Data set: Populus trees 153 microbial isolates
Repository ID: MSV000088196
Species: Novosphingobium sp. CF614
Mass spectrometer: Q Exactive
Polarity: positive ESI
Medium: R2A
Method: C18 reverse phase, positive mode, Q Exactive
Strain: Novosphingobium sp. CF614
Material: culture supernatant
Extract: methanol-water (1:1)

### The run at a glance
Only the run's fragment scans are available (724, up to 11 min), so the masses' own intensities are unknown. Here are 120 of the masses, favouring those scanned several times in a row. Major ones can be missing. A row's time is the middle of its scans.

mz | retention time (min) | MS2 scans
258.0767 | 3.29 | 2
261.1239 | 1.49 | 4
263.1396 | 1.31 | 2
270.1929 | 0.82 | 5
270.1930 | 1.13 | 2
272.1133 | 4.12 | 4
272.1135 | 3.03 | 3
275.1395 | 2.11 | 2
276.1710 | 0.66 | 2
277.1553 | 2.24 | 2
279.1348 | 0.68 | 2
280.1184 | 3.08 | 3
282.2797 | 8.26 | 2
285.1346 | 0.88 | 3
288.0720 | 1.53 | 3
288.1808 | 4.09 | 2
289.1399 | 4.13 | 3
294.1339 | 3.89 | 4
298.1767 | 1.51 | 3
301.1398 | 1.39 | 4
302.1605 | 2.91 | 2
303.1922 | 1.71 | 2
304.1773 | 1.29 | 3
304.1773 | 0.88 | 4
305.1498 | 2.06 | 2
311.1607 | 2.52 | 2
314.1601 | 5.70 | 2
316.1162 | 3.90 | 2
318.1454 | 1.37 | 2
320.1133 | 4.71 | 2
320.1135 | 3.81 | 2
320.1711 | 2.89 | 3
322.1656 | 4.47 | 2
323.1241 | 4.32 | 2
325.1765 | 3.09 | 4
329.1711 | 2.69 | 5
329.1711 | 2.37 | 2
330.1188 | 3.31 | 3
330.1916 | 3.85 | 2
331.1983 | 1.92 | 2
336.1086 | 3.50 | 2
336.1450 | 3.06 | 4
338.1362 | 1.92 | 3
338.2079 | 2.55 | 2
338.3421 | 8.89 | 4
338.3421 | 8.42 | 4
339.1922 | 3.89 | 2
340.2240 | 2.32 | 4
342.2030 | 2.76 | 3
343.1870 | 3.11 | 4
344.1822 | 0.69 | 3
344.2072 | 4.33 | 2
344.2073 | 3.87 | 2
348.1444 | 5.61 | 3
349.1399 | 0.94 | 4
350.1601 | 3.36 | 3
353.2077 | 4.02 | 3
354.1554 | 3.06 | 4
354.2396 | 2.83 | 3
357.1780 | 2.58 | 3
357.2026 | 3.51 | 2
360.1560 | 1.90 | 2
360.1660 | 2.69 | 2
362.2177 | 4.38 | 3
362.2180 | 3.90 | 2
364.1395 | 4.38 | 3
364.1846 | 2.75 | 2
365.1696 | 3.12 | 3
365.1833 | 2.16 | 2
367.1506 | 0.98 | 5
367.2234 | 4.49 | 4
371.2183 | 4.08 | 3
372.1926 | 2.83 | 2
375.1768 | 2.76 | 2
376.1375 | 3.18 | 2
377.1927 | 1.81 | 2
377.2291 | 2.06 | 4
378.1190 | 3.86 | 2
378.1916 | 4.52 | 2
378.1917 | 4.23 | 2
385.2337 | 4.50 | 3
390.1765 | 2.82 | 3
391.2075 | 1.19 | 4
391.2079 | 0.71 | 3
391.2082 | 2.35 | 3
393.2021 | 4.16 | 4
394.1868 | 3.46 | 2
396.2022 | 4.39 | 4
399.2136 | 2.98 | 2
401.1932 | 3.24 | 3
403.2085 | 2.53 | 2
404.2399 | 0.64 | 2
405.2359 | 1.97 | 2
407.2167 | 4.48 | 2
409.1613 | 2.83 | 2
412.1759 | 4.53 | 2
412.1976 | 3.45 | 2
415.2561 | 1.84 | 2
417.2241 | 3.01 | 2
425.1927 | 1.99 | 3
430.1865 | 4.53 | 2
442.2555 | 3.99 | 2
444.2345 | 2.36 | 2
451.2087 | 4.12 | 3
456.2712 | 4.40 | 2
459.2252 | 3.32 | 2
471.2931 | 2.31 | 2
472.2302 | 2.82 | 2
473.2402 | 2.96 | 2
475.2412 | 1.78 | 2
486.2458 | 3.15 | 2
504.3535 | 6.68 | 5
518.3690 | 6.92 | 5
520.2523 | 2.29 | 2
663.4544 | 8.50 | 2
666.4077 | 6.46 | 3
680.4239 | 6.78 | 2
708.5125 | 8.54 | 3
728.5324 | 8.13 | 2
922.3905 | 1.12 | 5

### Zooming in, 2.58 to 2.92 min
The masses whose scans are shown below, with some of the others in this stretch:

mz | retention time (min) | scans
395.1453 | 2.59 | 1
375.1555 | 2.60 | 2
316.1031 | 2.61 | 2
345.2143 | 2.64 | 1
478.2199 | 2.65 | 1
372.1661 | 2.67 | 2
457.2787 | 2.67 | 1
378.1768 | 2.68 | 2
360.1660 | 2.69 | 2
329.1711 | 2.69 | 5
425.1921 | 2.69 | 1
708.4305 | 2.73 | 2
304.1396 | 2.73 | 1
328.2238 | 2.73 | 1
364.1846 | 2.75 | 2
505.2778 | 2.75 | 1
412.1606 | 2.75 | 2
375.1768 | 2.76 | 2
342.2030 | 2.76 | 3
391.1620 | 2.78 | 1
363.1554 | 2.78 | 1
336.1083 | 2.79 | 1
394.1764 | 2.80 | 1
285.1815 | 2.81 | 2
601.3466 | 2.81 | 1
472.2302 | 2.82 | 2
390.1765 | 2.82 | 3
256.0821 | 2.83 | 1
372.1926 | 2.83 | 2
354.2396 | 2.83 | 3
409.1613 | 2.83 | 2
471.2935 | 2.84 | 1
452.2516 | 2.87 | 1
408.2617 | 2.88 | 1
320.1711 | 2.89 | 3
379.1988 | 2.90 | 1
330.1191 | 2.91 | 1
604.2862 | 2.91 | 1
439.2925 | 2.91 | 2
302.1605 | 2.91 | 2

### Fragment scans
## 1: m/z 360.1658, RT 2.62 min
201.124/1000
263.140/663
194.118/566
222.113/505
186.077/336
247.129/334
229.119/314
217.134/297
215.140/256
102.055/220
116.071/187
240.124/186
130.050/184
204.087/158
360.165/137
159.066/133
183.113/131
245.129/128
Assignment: Tentative composition C16H26NO8+.

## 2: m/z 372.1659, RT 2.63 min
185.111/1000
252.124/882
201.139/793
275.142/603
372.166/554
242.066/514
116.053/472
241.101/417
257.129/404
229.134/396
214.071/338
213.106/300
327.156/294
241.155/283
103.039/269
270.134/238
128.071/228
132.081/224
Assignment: The ion is C17H26NO8+. This scan alone may not settle the call. Some main peaks are unassigned, so the spectrum may be mixed.

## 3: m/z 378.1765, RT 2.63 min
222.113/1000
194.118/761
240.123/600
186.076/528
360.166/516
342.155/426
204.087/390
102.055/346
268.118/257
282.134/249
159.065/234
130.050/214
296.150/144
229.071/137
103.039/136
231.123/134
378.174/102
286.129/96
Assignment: Precursor loses H2O to 360.166, 2 H2O to 342.155. Candidate ion formulas, none certain: C16H28NO9+ 0.96. If C16H28NO9+: fragment formulas: 360.166 C16H26NO8+, 342.155 C16H24NO7+, 296.150 C15H22NO5+, 286.129 C13H20NO6+, 282.134 C14H20NO5+, 268.118 C13H18NO5+, 240.123 C12H18NO4+, 231.123 C11H19O5+, 229.071 C10H13O6+, 204.087 C8H14NO5+, 194.118 C11H16NO2+, 186.076 C8H12NO4+, 159.065 C7H11O4+, 130.050 C5H8NO3+, 103.039 C4H7O3+, 102.055 C4H8NO2+.

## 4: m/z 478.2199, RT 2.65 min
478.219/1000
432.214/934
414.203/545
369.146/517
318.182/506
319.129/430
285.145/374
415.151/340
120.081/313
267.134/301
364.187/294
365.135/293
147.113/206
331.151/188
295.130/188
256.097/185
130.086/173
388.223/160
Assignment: Likely formula C23H31N3O8 ([M+H]+, ion C23H32N3O8+). Likely class: Carboxylic acids and derivatives.
Fragment ions:
478.219 = precursor
432.214 = C22H30N3O6+
415.151 = C21H23N2O7+
414.203 = C22H28N3O5+
388.223 = C21H30N3O4+
369.146 = C20H21N2O5+
365.135 = C17H21N2O7+
364.187 = C18H26N3O5+
331.151 = C14H23N2O7+
319.129 = C16H19N2O5+
318.182 = C17H24N3O3+
295.130 = C14H19N2O5+
285.145 = C13H21N2O5+
267.134 = C13H19N2O4+
256.097 = C15H14NO3+
147.113 = C6H15N2O2+
130.086 = C6H12NO2+
120.081 = C8H10N+

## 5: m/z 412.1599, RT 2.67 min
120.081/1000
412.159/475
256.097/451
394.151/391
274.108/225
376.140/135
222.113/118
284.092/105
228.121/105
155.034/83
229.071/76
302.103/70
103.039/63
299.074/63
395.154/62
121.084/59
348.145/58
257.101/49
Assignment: Likely formula C19H25NO9 ([M+H]+, ion C19H26NO9+).
Fragment ions:
412.159 = precursor
394.151 = C19H24NO8+
376.140 = C19H22NO7+
348.145 = C18H22NO6+
302.103 = C16H16NO5+
284.092 = C16H14NO4+
274.108 = C15H16NO4+
229.071 = C10H13O6+
222.113 = C12H16NO3+
155.034 = C7H7O4+
120.081 = C8H10N+
103.039 = C4H7O3+

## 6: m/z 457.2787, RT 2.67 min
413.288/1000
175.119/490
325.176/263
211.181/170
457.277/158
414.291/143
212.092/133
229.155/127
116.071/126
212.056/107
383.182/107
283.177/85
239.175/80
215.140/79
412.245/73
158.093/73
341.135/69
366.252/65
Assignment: Precursor loses CO2 to 413.288. By mass alone: 158.093 C6H12N3O2+, 116.071 C5H10NO2+.

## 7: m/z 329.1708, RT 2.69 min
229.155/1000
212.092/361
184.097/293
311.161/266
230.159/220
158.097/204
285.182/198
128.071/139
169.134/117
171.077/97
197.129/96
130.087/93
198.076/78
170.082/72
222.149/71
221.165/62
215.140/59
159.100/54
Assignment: Likely formula C15H24N2O6 ([M+H]+, ion C15H25N2O6+).
Fragment ions:
311.161 = C15H23N2O5+
285.182 = C14H25N2O4+
229.155 = C11H21N2O3+
222.149 = C13H20NO2+
221.165 = C13H21N2O+
215.140 = C10H19N2O3+
212.092 = C10H14NO4+
198.076 = C9H12NO4+
197.129 = C10H17N2O2+
184.097 = C9H14NO3+
171.077 = C7H11N2O3+
170.082 = C8H12NO3+
169.134 = C9H17N2O+
158.097 = C11H12N+
130.087 = C6H12NO2+
128.071 = C6H10NO2+

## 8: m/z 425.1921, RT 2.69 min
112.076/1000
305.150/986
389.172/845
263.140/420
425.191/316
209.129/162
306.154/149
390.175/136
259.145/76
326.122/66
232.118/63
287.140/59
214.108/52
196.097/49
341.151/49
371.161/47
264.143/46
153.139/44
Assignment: Likely formula C20H28N2O8 ([M+H]+, ion C20H29N2O8+). Likely class: Carboxylic acids and derivatives.
Fragment ions:
425.191 = precursor
389.172 = C20H25N2O6+
371.161 = C20H23N2O5+
305.150 = C16H21N2O4+
287.140 = C16H19N2O3+
263.140 = C14H19N2O3+
259.145 = C15H19N2O2+
232.118 = C10H18NO5+
214.108 = C10H16NO4+
209.129 = C11H17N2O2+
196.097 = C10H14NO3+
153.139 = C9H17N2+
112.076 = C6H10NO+

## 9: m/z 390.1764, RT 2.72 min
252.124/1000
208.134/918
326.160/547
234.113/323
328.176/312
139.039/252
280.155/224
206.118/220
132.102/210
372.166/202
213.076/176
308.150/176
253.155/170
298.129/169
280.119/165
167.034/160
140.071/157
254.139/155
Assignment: The ion is C17H28NO9+. Likely class: Carboxylic acids and derivatives.
Fragment ions:
372.166 = C17H26NO8+
328.176 = C16H26NO6+
326.160 = C16H24NO6+
308.150 = C16H22NO5+
298.129 = C14H20NO6+
280.155 = C15H22NO4+
280.119 = C14H18NO5+
254.139 = C13H20NO4+
252.124 = C13H18NO4+
213.076 = C10H13O5+
208.134 = C12H18NO2+
206.118 = C12H16NO2+
167.034 = C8H7O4+
140.071 = C7H10NO2+
139.039 = C7H7O3+
132.102 = C6H14NO2+

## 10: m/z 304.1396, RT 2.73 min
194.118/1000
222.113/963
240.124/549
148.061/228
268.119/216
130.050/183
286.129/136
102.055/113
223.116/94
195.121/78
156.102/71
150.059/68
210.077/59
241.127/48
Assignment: The ion is C13H22NO7+. Likely class: Carboxylic acids and derivatives.
Fragment ions:
286.129 = C13H20NO6+
268.119 = C13H18NO5+
240.124 = C12H18NO4+
222.113 = C12H16NO3+
210.077 = C10H12NO4+
194.118 = C11H16NO2+
156.102 = C8H14NO2+
148.061 = C5H10NO4+
130.050 = C5H8NO3+
102.055 = C4H8NO2+

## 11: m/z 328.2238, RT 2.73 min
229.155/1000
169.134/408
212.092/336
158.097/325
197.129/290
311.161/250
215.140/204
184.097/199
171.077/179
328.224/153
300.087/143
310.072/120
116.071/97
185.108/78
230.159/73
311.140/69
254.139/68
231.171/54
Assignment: [M+H]+ of C16H29N3O4; a weak lead is CCC(C)C(NC(=O)C1CCCN1C(=O)C(N)C(C)C)C(=O)O or something close to it.
Fragment ions:
328.224 = precursor
254.139 = C13H20NO4+
231.171 = C11H23N2O3+
229.155 = C11H21N2O3+
215.140 = C10H19N2O3+
212.092 = C10H14NO4+
197.129 = C10H17N2O2+
184.097 = C9H14NO3+
171.077 = C7H11N2O3+
169.134 = C9H17N2O+
158.097 = C11H12N+
116.071 = C5H10NO2+

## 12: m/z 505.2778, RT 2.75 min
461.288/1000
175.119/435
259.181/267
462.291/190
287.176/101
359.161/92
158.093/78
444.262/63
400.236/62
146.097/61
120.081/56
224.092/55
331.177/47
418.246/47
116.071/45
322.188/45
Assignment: Likely formula C24H36N6O6 ([M+H]+, ion C24H37N6O6+).
Fragment ions:
461.288 = C23H37N6O4+
444.262 = C23H34N5O4+
400.236 = C21H30N5O3+
359.161 = C19H23N2O5+
331.177 = C17H23N4O3+
322.188 = C15H24N5O3+
287.176 = C17H23N2O2+
259.181 = C16H23N2O+
224.092 = C11H14NO4+
175.119 = C6H15N4O2+
158.093 = C6H12N3O2+
146.097 = C10H12N+
120.081 = C8H10N+
116.071 = C5H10NO2+

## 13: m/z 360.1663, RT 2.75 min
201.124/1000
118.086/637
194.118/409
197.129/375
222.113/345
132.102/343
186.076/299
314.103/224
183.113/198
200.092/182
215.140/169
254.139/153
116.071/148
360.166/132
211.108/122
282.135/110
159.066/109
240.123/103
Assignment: Tentative composition C16H26NO8+. Possibly formed in the source.
Fragment ions:
360.166 = precursor
254.139 = C13H20NO4+
240.123 = C12H18NO4+
222.113 = C12H16NO3+
200.092 = C9H14NO4+
194.118 = C11H16NO2+
186.076 = C8H12NO4+
159.066 = C7H11O4+
132.102 = C6H14NO2+
118.086 = C5H12NO2+
116.071 = C5H10NO2+

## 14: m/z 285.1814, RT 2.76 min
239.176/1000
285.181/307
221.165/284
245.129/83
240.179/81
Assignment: The ion is C14H25N2O4+. Likely class: Carboxylic acids and derivatives.
Fragment ions:
285.181 = precursor
239.176 = C13H23N2O2+
221.165 = C13H21N2O+

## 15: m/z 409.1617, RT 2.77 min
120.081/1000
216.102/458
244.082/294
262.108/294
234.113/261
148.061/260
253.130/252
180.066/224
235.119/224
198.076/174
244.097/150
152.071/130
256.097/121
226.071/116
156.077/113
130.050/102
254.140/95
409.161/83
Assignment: [M+H]+ of C19H24N2O8; a weak lead is O=C(O)CCCC(=O)NC(CCC(=O)O)C(=O)NC(Cc1ccccc1)C(=O)O or something close to it. Likely class: Carboxylic acids and derivatives.
Candidates for C19H24N2O8 [M+H]+, with the chance of each:
O=C(O)CCCC(=O)NC(CCC(=O)O)C(=O)NC(Cc1ccccc1)C(=O)O 33%
something else 67%
Fragment ions:
409.161 = precursor
262.108 = C14H16NO4+
256.097 = C15H14NO3+
254.140 = C13H20NO4+
244.097 = C14H14NO3+
244.082 = C10H14NO6+
234.113 = C13H16NO3+
226.071 = C10H12NO5+
216.102 = C13H14NO2+
198.076 = C9H12NO4+
180.066 = C9H10NO3+
152.071 = C8H10NO2+
148.061 = C5H10NO4+
130.050 = C5H8NO3+
120.081 = C8H10N+

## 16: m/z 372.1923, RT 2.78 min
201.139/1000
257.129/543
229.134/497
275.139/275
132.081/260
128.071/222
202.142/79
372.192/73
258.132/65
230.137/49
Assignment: Likely formula C20H25N3O4 ([M+H]+, ion C20H26N3O4+). Likely class: Carboxylic acids and derivatives.
Fragment ions:
372.192 = precursor
275.139 = C15H19N2O3+
257.129 = C15H17N2O2+
229.134 = C14H17N2O+
201.139 = C13H17N2+
132.081 = C9H10N+
128.071 = C6H10NO2+

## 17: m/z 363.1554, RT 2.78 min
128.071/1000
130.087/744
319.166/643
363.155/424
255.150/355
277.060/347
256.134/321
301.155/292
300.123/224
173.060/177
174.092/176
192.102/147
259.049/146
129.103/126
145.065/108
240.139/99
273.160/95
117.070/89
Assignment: Likely formula C18H22N2O6 ([M+H]+, ion C18H23N2O6+).
Fragment ions:
363.155 = precursor
319.166 = C17H23N2O4+
301.155 = C17H21N2O3+
300.123 = C17H18NO4+
273.160 = C16H21N2O2+
256.134 = C16H18NO2+
255.150 = C16H19N2O+
240.139 = C16H18NO+
192.102 = C11H14NO2+
174.092 = C11H12NO+
173.060 = C11H9O2+
145.065 = C10H9O+
130.087 = C6H12NO2+
129.103 = C6H13N2O+
128.071 = C6H10NO2+
117.070 = C9H9+

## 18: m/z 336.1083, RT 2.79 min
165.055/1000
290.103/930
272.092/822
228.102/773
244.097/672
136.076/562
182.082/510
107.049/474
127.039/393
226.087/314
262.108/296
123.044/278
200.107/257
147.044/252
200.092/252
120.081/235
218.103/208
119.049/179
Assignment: Likely formula C16H17NO7 ([M+H]+, ion C16H18NO7+). Likely class: Carboxylic acids and derivatives.
Fragment ions:
290.103 = C15H16NO5+
272.092 = C15H14NO4+
262.108 = C14H16NO4+
244.097 = C14H14NO3+
228.102 = C14H14NO2+
226.087 = C14H12NO2+
200.107 = C13H14NO+
200.092 = C9H14NO4+
182.082 = C9H12NO3+
165.055 = C9H9O3+
147.044 = C9H7O2+
136.076 = C8H10NO+
127.039 = C6H7O3+
123.044 = C7H7O2+
120.081 = C8H10N+
119.049 = C8H7O+
107.049 = C7H7O+

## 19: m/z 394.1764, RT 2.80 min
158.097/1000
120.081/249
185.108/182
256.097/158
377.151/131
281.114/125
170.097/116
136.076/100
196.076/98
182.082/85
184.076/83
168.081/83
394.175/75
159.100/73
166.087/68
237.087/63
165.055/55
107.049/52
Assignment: Likely formula C22H23N3O4 ([M+H]+, ion C22H24N3O4+).
Candidates for C22H23N3O4 [M+H]+, with the chance of each:
CC1NC(C(=O)NC(Cc2ccc(O)cc2)C(=O)O)Cc2c1[nH]c1ccccc21 (in silico) 16%
something else 84%
Fragment ions:
394.175 = precursor
377.151 = C22H21N2O4+
256.097 = C15H14NO3+
237.087 = C11H13N2O4+
196.076 = C13H10NO+
185.108 = C12H13N2+
184.076 = C12H10NO+
182.082 = C9H12NO3+
170.097 = C12H12N+
168.081 = C12H10N+
166.087 = C9H12NO2+
165.055 = C9H9O3+
158.097 = C11H12N+
136.076 = C8H10NO+
120.081 = C8H10N+
107.049 = C7H7O+

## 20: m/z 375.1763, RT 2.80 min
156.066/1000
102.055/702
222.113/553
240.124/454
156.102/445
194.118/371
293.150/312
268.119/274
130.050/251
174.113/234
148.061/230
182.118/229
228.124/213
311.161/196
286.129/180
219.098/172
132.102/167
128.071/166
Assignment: Likely formula C16H26N2O8 ([M+H]+, ion C16H27N2O8+). Likely class: Carboxylic acids and derivatives.
Fragment ions:
311.161 = C15H23N2O5+
293.150 = C15H21N2O4+
286.129 = C13H20NO6+
268.119 = C13H18NO5+
240.124 = C12H18NO4+
228.124 = C11H18NO4+
222.113 = C12H16NO3+
219.098 = C8H15N2O5+
194.118 = C11H16NO2+
182.118 = C10H16NO2+
174.113 = C8H16NO3+
156.102 = C8H14NO2+
156.066 = C7H10NO3+
148.061 = C5H10NO4+
132.102 = C6H14NO2+
130.050 = C5H8NO3+
128.071 = C6H10NO2+
102.055 = C4H8NO2+

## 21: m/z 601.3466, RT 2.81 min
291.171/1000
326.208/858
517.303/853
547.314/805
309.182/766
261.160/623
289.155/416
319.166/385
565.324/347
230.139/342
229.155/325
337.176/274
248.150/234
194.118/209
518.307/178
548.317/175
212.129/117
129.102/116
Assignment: Likely formula C28H48N4O10 ([M+H]+, ion C28H49N4O10+).
Fragment ions:
565.324 = C28H45N4O8+
547.314 = C28H43N4O7+
517.303 = C27H41N4O6+
337.176 = C17H25N2O5+
326.208 = C16H28N3O4+
319.166 = C17H23N2O4+
309.182 = C16H25N2O4+
291.171 = C16H23N2O3+
289.155 = C16H21N2O3+
261.160 = C15H21N2O2+
248.150 = C11H22NO5+
230.139 = C11H20NO4+
229.155 = C11H21N2O3+
212.129 = C11H18NO3+
194.118 = C11H16NO2+
129.102 = C6H13N2O+

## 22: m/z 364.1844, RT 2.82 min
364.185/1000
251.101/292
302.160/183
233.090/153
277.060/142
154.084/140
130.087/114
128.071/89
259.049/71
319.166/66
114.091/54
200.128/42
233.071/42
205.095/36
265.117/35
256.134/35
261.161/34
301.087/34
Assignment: Likely formula C16H27N3O5 ([M+Na]+, ion C16H27N3NaO5+).
Fragment ions:
364.185 = precursor
302.160 = C15H23N2NaO3+•
265.117 = C11H18N2NaO4+
261.161 = C15H21N2O2+
251.101 = C10H16N2NaO4+
233.090 = C10H14N2NaO3+
205.095 = C9H14N2NaO2+
200.128 = C10H18NO3+
154.084 = C6H13NNaO2+
130.087 = C6H12NO2+
128.071 = C6H10NO2+
114.091 = C6H12NO+

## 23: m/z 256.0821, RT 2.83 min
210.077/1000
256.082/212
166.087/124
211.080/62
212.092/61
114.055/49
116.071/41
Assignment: Likely formula C11H13NO6 ([M+H]+, ion C11H14NO6+). Likely class: Carboxylic acids and derivatives.
Fragment ions:
256.082 = precursor
212.092 = C10H14NO4+
210.077 = C10H12NO4+
166.087 = C9H12NO2+
116.071 = C5H10NO2+
114.055 = C5H8NO2+

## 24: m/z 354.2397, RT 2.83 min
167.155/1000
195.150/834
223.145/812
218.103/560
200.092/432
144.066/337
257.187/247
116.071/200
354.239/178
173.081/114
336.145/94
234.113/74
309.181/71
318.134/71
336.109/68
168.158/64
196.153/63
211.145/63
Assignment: Likely formula C18H31N3O4 ([M+H]+, ion C18H32N3O4+).
Fragment ions:
354.239 = precursor
309.181 = C16H25N2O4+
257.187 = C13H25N2O3+
223.145 = C12H19N2O2+
211.145 = C11H19N2O2+
200.092 = C9H14NO4+
195.150 = C11H19N2O+
173.081 = C8H13O4+
167.155 = C10H19N2+
144.066 = C6H10NO3+
116.071 = C5H10NO2+

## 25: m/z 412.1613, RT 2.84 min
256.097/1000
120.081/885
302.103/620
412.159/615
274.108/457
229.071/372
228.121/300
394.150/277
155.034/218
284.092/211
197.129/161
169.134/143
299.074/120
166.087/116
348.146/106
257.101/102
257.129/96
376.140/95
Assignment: Tentative composition C19H26NO9+. This ion alone may not settle the call.
Fragment ions:
412.159 = precursor
394.150 = C19H24NO8+
376.140 = C19H22NO7+
348.146 = C18H22NO6+
302.103 = C16H16NO5+
284.092 = C16H14NO4+
274.108 = C15H16NO4+
229.071 = C10H13O6+
166.087 = C9H12NO2+
155.034 = C7H7O4+
120.081 = C8H10N+

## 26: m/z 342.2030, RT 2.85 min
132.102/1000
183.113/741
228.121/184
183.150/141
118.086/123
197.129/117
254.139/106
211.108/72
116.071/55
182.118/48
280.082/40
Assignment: Elutes with scan 22, and the two masses fit one molecule, C16H27N3O5, as [M+Na]+ there and [M+H]+ here. That would make the ion C16H28N3O5+.
Fragment ions:
254.139 = C13H20NO4+
211.108 = C10H15N2O3+
197.129 = C10H17N2O2+
183.150 = C10H19N2O+
183.113 = C9H15N2O2+
182.118 = C10H16NO2+
132.102 = C6H14NO2+
118.086 = C5H12NO2+
116.071 = C5H10NO2+

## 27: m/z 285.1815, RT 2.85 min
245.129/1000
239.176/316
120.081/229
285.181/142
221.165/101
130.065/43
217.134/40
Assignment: Tentative composition C14H25N2O4+. This scan alone may not settle the call. Some main peaks are unassigned, so the spectrum may be mixed.

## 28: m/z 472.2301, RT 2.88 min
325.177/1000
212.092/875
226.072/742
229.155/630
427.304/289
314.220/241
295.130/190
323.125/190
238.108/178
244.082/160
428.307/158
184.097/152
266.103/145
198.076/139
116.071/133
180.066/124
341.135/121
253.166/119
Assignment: Likely formula C21H33N3O9 ([M+H]+, ion C21H34N3O9+).
Fragment ions:
341.135 = C15H21N2O7+
325.177 = C16H25N2O5+
323.125 = C15H19N2O6+
295.130 = C14H19N2O5+
266.103 = C13H16NO5+
244.082 = C10H14NO6+
238.108 = C12H16NO4+
229.155 = C11H21N2O3+
226.072 = C10H12NO5+
212.092 = C10H14NO4+
198.076 = C9H12NO4+
184.097 = C9H14NO3+
180.066 = C9H10NO3+
116.071 = C5H10NO2+

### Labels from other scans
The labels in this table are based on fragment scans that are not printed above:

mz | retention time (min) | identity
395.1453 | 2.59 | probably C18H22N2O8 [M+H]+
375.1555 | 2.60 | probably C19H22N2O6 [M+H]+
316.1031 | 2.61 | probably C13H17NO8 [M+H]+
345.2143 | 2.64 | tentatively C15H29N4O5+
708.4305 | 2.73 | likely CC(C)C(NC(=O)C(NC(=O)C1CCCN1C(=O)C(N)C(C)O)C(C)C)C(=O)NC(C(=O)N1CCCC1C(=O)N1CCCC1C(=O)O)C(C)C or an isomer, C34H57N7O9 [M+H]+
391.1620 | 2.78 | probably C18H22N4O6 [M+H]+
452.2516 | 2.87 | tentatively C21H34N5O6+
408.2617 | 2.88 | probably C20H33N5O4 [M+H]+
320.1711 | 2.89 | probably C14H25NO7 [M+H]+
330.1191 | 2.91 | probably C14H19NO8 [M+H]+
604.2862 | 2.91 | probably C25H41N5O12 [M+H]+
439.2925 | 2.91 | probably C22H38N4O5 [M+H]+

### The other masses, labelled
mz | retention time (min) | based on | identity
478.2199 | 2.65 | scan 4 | probably C23H31N3O8 [M+H]+
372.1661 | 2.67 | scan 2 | probably C17H26NO8+ (the spectrum may be mixed)
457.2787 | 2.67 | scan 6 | no label
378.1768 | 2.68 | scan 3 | no label
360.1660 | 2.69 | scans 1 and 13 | tentatively C16H26NO8+
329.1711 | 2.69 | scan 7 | probably C15H24N2O6 [M+H]+
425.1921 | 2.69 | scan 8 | probably C20H28N2O8 [M+H]+
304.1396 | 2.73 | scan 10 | C13H22NO7+
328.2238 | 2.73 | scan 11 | tentatively CCC(C)C(NC(=O)C1CCCN1C(=O)C(N)C(C)C)C(=O)O or an isomer, C16H29N3O4 [M+H]+
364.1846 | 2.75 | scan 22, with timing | probably [M+Na]+ of the molecule that gives 342.2030 (C16H27N3O5)
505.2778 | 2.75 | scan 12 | probably C24H36N6O6 [M+H]+
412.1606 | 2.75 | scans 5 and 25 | probably C19H25NO9 [M+H]+
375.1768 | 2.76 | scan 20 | probably C16H26N2O8 [M+H]+
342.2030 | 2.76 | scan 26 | probably C16H27N3O5 [M+H]+
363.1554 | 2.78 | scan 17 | probably C18H22N2O6 [M+H]+
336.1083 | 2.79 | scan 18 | probably C16H17NO7 [M+H]+
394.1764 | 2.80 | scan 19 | probably C22H23N3O4 [M+H]+
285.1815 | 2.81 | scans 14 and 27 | C14H25N2O4+
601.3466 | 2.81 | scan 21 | probably C28H48N4O10 [M+H]+
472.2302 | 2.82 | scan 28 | probably C21H33N3O9 [M+H]+
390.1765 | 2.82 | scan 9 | C17H28NO9+
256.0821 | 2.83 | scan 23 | probably C11H13NO6 [M+H]+
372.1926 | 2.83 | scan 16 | probably C20H25N3O4 [M+H]+
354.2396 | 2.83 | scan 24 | probably C18H31N3O4 [M+H]+
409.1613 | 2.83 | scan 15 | tentatively O=C(O)CCCC(=O)NC(CCC(=O)O)C(=O)NC(Cc1ccccc1)C(=O)O or an isomer, C19H24N2O8 [M+H]+
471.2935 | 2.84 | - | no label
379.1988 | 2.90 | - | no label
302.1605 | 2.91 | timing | probably [M+H-H2O]+ of the molecule that gives 320.1711 (C14H25NO7)

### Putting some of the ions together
- At 2.76 min, 2 masses probably come from one molecule, C16H27N3O5: 342.2030 [M+H]+ and 364.1846 [M+Na]+.
- At 2.89 min, 2 masses probably come from one molecule, C14H25NO7: 320.1711 [M+H]+ and 302.1605 [M+H-H2O]+.